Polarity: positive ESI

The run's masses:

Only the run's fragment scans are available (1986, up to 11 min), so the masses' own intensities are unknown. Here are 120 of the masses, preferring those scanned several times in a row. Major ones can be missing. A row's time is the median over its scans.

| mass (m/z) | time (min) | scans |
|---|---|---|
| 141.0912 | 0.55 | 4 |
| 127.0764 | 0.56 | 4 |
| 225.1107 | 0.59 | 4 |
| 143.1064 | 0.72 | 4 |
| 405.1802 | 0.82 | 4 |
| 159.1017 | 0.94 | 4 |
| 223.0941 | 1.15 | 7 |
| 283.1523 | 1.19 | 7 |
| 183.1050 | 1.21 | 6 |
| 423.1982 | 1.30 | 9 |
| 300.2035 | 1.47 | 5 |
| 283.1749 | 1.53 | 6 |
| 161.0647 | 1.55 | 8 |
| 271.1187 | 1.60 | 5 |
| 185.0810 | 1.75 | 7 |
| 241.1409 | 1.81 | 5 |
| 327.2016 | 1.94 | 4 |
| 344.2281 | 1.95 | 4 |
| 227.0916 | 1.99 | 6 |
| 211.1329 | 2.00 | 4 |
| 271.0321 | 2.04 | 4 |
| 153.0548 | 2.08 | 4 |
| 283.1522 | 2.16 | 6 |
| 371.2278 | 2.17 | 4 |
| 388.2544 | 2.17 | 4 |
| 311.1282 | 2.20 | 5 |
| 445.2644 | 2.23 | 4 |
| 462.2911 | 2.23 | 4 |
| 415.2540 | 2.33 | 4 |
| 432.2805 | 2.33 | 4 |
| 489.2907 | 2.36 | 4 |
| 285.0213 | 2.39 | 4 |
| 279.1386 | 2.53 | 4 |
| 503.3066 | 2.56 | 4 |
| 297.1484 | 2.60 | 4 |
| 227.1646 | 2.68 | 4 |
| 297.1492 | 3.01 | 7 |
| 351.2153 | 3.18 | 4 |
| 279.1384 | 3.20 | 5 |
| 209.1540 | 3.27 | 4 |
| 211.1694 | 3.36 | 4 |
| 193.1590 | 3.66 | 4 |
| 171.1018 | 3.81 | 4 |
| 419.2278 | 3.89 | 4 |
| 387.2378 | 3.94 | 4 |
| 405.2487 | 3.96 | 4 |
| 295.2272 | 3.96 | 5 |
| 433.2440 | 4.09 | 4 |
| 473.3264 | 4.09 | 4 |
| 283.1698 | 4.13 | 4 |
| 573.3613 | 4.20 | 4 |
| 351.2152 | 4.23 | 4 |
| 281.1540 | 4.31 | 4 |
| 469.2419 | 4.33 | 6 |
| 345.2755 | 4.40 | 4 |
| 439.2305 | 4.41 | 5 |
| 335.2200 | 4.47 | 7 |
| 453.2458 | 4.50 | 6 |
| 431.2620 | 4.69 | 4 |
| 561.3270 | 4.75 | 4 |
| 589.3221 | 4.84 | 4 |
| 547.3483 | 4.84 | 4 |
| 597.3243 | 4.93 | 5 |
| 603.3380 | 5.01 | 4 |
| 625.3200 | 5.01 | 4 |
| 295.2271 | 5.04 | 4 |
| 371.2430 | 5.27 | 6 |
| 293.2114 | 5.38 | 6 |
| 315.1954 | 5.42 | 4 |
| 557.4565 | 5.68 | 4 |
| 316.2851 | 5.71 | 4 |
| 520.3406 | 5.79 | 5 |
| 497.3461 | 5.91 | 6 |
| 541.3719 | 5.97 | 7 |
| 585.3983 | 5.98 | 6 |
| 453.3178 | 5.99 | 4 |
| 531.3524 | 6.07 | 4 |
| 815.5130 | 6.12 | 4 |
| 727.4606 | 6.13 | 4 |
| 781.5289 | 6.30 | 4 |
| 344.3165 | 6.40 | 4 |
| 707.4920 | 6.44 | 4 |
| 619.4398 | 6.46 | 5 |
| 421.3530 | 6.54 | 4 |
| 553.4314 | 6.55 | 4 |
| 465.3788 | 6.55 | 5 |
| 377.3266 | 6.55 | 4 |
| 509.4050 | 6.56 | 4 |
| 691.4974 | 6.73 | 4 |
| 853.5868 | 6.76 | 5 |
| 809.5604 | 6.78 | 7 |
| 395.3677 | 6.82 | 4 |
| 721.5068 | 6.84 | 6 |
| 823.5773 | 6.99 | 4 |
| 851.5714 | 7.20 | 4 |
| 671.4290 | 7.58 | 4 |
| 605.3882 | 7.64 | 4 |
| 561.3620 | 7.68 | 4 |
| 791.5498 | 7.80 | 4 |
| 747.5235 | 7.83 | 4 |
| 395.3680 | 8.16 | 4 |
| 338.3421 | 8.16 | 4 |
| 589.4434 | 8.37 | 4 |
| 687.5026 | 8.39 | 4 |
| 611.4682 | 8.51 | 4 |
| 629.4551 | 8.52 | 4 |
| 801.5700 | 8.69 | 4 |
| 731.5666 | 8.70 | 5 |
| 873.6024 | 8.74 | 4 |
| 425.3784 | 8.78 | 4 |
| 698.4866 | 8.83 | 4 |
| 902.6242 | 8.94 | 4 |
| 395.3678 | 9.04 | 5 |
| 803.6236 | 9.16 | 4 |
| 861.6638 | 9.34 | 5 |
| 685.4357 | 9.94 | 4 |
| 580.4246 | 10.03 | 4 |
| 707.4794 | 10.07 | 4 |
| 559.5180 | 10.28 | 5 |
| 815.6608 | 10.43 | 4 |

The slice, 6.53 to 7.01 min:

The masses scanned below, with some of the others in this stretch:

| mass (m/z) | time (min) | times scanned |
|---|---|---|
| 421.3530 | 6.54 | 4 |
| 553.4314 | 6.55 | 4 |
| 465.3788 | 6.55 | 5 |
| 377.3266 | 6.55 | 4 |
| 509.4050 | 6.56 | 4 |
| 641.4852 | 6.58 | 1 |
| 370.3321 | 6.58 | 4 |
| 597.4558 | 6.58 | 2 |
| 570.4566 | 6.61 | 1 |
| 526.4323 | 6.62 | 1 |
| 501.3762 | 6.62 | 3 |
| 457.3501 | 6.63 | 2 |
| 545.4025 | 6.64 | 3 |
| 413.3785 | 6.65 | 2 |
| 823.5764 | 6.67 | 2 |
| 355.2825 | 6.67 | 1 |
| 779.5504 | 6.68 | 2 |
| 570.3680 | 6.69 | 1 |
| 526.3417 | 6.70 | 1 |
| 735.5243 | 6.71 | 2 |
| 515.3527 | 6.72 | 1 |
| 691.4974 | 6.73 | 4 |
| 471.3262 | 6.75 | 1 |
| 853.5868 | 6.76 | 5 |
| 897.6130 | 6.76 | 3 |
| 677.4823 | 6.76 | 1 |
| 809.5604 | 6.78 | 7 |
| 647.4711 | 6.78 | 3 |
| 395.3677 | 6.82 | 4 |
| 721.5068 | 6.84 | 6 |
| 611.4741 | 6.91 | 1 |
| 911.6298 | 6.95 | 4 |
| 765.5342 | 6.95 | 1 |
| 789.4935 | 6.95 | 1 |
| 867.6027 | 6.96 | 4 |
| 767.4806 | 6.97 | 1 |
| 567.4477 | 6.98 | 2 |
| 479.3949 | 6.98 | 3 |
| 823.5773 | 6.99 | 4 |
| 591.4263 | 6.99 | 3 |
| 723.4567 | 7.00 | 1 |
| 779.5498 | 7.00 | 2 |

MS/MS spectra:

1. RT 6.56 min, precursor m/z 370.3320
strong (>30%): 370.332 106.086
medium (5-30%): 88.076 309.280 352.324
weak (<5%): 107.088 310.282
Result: [M+H]+ of FA 18:1 amide of diethanolamine, C22H43NO3.
Peaks:
88.076: C4H10NO+
106.086: C4H12NO2+
309.280: C20H37O2+ (C2H7NO lost)
370.332: C22H44NO3+ (precursor)

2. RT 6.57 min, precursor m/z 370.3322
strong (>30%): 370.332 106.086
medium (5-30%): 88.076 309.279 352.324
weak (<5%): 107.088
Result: Tentative: FA 18:1 amide of diethanolamine (C22H43NO3, [M+H]+). The chain is known only by its carbons and double bonds. Compound class: N-acyl amide.
Peaks:
88.076: C4H10NO+
106.086: C4H12NO2+
309.279: C20H37O2+ (C2H7NO lost)
370.332: C22H44NO3+ (precursor)

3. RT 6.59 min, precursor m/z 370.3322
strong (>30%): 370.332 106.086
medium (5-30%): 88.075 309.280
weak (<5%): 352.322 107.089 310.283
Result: Tentative: FA 18:1 amide of diethanolamine (C22H43NO3, [M+H]+). Compound class: N-acyl amide.
Peaks:
88.075: C4H10NO+
106.086: C4H12NO2+
370.332: C22H44NO3+ (precursor)

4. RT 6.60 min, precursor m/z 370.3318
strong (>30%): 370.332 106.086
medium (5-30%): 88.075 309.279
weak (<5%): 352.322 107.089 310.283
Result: [M+H]+ of C22H43NO3. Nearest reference: FA 18:1 amide of diethanolamine; the fit is partial. Double-bond position and branching are not determined. Belongs to N-acyl amide.
Peaks:
88.075: C4H10NO+
106.086: C4H12NO2+
309.279: C20H37O2+ (C2H7NO lost)
370.332: C22H44NO3+ (precursor)

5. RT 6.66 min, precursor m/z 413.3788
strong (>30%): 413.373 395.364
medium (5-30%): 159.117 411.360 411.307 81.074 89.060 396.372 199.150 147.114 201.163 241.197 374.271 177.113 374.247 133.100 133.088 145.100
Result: Ion formula probably C29H49O+.

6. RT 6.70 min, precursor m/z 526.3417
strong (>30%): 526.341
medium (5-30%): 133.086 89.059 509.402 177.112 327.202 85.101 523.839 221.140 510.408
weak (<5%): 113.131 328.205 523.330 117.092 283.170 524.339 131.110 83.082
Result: Small ions: 89.059 C4H9O2+, 85.101 C6H13+. Commonly read as 89.059 (polyethylene glycol unit), though other structures fit.

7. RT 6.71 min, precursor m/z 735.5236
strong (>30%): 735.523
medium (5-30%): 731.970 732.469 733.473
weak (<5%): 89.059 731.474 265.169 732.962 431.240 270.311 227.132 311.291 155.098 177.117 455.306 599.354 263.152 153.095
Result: Ion formula probably C37H76NaO12+. This ion alone may not settle the call.

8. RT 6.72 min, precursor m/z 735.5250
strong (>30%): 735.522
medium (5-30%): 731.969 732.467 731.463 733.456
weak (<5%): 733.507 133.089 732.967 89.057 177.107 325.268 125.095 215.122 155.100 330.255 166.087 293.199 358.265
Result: Small ions: 166.087 C9H12NO2+.

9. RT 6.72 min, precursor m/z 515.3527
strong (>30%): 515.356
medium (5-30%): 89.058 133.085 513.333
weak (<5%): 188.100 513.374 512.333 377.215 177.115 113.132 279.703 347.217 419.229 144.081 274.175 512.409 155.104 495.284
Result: Ion formula probably C26H52NaO8+. This ion alone may not settle the call.

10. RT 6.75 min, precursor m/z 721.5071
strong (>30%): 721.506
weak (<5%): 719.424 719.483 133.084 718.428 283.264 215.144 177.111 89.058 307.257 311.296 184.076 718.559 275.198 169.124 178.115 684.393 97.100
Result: Ion formula probably C36H74NaO12+. This ion alone may not settle the call.

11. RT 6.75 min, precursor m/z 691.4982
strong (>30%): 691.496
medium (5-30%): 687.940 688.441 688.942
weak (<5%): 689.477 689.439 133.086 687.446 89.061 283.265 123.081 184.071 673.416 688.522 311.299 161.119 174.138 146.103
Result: Small ions: 133.086 C6H13O3+. Commonly read as 133.086 (polyethylene glycol unit), though other structures fit.

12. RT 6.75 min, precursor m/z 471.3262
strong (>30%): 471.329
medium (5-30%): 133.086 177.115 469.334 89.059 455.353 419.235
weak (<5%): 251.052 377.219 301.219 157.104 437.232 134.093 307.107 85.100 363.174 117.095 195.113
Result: Small ions: 133.086 C6H13O3+, 85.100 C6H13+. Commonly read as 133.086 (polyethylene glycol unit), though other structures fit.

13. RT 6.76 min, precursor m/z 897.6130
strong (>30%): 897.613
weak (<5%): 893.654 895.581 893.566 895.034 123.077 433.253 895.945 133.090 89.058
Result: Ion formula probably C44H90NaO16+. This ion alone may not settle the call.

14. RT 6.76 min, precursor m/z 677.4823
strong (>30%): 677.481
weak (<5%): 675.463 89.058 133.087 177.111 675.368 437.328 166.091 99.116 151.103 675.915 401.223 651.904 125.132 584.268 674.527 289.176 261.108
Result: Small ions: 125.132 C9H17+, 99.116 C7H15+.

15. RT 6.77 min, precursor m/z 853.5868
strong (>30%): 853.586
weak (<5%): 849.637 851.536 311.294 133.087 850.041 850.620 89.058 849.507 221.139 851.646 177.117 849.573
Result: Ion formula probably C42H86NaO15+. This ion alone may not settle the call.

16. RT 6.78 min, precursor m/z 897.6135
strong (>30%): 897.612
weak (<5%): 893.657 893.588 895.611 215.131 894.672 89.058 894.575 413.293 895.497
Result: Ion formula probably C44H90NaO16+. This ion alone may not settle the call.

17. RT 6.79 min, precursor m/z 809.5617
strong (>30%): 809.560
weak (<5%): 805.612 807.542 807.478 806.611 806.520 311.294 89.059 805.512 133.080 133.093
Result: Ion formula probably C40H82NaO14+. This ion alone may not settle the call.

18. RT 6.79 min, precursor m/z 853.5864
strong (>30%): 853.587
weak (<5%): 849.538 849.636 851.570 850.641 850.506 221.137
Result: Ion formula probably C42H86NaO15+. This ion alone may not settle the call.

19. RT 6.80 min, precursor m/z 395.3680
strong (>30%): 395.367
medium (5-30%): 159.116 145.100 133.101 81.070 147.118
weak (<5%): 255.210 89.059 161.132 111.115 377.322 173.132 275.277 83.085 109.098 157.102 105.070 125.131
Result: Ion formula probably C29H47+. Likely class: Steroids and steroid derivatives.
Candidates, with the chance of each:
Ikshusterol, CCC(CCC(C)C1CCC2C3C(O)C=C4CC(O)CCC4(C)C3CCC12C)C(C)C as [M+H-2H2O]+: 19%
Stigmast-4-ene-3,6-diol, CCC(CCC(C)C1CCC2C3CC(O)C4=CC(O)CCC4(C)C3CCC12C)C(C)C as [M+H-2H2O]+: 4%
CCC(CCC(C)C1CCC2C3C=CC4=CC=CCC4(C)C3CCC12C)C(C)C as [M+H]+: 4%
none of these: 73%
Peaks:
81.070: C6H9+
83.085: C6H11+
105.070: C8H9+
133.101: C10H13+
145.100: C11H13+
157.102: C12H13+
159.116: C12H15+
161.132: C12H17+
173.132: C13H17+
255.210: C19H27+
395.367: C29H47+ (precursor)

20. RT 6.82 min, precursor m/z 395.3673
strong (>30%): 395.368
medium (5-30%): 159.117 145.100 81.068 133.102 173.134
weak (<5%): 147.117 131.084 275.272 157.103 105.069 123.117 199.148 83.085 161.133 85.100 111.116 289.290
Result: Ion formula probably C29H47+. Likely class: Steroids and steroid derivatives.
Candidates, with the chance of each:
Ikshusterol, CCC(CCC(C)C1CCC2C3C(O)C=C4CC(O)CCC4(C)C3CCC12C)C(C)C as [M+H-2H2O]+: 19%
Stigmast-4-ene-3,6-diol, CCC(CCC(C)C1CCC2C3CC(O)C4=CC(O)CCC4(C)C3CCC12C)C(C)C as [M+H-2H2O]+: 4%
CCC(CCC(C)C1CCC2C3C=CC4=CC=CCC4(C)C3CCC12C)C(C)C as [M+H]+: 4%
none of these: 73%
Peaks:
83.085: C6H11+
85.100: C6H13+
105.069: C8H9+
111.116: C8H15+
123.117: C9H15+
131.084: C10H11+
133.102: C10H13+
145.100: C11H13+
147.117: C11H15+
159.117: C12H15+
161.133: C12H17+
199.148: C15H19+
275.272: C20H35+
395.368: C29H47+ (precursor)

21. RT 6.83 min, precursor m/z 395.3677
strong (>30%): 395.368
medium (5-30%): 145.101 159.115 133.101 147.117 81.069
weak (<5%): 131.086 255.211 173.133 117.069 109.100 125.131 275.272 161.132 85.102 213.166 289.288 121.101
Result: Ion formula probably C29H47+. Likely class: Steroids and steroid derivatives.
Candidates, with the chance of each:
Ikshusterol, CCC(CCC(C)C1CCC2C3C(O)C=C4CC(O)CCC4(C)C3CCC12C)C(C)C as [M+H-2H2O]+: 19%
Stigmast-4-ene-3,6-diol, CCC(CCC(C)C1CCC2C3CC(O)C4=CC(O)CCC4(C)C3CCC12C)C(C)C as [M+H-2H2O]+: 4%
CCC(CCC(C)C1CCC2C3C=CC4=CC=CCC4(C)C3CCC12C)C(C)C as [M+H]+: 4%
none of these: 73%
Peaks:
81.069: C6H9+
85.102: C6H13+
109.100: C8H13+
117.069: C9H9+
121.101: C9H13+
125.131: C9H17+
131.086: C10H11+
133.101: C10H13+
145.101: C11H13+
147.117: C11H15+
161.132: C12H17+
255.211: C19H27+
275.272: C20H35+
289.288: C21H37+
395.368: C29H47+ (precursor)

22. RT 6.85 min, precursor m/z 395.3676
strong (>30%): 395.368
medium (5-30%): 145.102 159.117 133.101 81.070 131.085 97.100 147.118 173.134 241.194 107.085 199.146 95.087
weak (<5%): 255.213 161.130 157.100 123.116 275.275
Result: Ion formula C29H47+; adduct and structure open. This scan alone may not settle the call.
Peaks:
81.070: C6H9+
97.100: C7H13+
107.085: C8H11+
123.116: C9H15+
131.085: C10H11+
133.101: C10H13+
157.100: C12H13+
159.117: C12H15+
241.194: C18H25+
395.368: C29H47+ (precursor)

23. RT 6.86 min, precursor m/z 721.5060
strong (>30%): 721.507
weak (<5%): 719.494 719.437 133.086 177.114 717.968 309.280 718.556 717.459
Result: Ion formula probably C36H74NaO12+. This ion alone may not settle the call.

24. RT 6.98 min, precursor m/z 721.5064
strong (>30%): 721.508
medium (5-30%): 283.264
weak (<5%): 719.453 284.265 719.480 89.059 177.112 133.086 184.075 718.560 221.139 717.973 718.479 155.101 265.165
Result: Ion formula probably C36H74NaO12+. This ion alone may not settle the call.

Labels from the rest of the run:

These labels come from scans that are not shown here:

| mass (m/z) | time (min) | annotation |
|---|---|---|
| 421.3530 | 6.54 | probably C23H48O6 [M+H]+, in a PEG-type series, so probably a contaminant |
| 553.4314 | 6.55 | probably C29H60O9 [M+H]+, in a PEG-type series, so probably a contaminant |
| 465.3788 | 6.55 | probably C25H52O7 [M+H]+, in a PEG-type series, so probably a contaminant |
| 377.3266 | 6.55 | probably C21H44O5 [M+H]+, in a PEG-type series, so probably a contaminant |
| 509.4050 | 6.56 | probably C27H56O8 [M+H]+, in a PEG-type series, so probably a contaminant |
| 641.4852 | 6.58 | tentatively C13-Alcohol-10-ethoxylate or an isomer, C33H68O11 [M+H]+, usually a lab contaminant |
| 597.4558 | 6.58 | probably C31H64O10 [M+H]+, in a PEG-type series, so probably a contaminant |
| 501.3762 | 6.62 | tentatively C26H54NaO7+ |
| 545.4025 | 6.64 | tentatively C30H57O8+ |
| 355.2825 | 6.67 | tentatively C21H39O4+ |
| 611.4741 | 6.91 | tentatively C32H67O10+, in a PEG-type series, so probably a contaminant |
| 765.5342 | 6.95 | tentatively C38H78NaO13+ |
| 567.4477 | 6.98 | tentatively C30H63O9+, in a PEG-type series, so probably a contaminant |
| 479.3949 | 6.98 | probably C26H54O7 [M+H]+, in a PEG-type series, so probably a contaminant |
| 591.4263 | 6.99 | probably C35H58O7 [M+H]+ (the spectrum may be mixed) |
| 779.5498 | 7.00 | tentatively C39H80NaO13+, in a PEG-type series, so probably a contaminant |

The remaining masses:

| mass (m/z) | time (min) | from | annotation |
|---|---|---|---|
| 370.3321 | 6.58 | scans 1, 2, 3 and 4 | FA 18:1 amide of diethanolamine, C22H43NO3 [M+H]+, usually a lab contaminant |
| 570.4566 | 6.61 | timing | probably [M+NH4]+ of the molecule that gives 553.4314 (C29H60O9), in a PEG-type series, so probably a contaminant |
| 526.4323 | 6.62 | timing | probably [M+NH4]+ of the molecule that gives 509.4050 (C27H56O8), in a PEG-type series, so probably a contaminant |
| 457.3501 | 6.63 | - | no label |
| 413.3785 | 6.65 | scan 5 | tentatively C29H49O+ |
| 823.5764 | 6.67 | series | probably an ethoxylated polymer, in a series 44.026 Da apart in neutral mass |
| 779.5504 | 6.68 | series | probably an ethoxylated polymer, in a series 44.026 Da apart in neutral mass |
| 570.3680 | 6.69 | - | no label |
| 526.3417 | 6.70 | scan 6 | no label |
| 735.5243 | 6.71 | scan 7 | tentatively C37H76NaO12+, in a PEG-type series, so probably a contaminant |
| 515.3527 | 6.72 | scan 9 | tentatively C26H52NaO8+ |
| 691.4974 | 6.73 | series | probably an ethoxylated polymer, in a series 44.026 Da apart in neutral mass |
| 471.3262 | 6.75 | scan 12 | no label |
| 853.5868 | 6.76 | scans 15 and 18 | tentatively C42H86NaO15+ |
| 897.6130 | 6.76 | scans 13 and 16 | tentatively C44H90NaO16+ |
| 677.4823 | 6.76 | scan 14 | no label |
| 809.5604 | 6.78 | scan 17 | tentatively C40H82NaO14+ |
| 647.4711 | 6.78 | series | probably an ethoxylated polymer, in a series 44.026 Da apart in neutral mass |
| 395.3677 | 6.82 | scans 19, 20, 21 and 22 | tentatively C29H47+ |
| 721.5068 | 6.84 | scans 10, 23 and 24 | tentatively C36H74NaO12+ |
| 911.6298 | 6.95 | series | probably an ethoxylated polymer, in a series 44.026 Da apart in neutral mass |
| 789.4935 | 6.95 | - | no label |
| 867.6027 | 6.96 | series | probably an ethoxylated polymer, in a series 44.026 Da apart in neutral mass |
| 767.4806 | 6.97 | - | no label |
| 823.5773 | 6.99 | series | probably an ethoxylated polymer, in a series 44.026 Da apart in neutral mass |
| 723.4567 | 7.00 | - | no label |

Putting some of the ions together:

- At 6.55 min, 2 masses probably come from one molecule, C29H60O9, in a PEG-type series, so probably a contaminant: 553.4314 [M+H]+ and 570.4566 [M+NH4]+.
- At 6.56 min, 2 masses probably come from one molecule, C27H56O8, in a PEG-type series, so probably a contaminant: 509.4050 [M+H]+ and 526.4323 [M+NH4]+.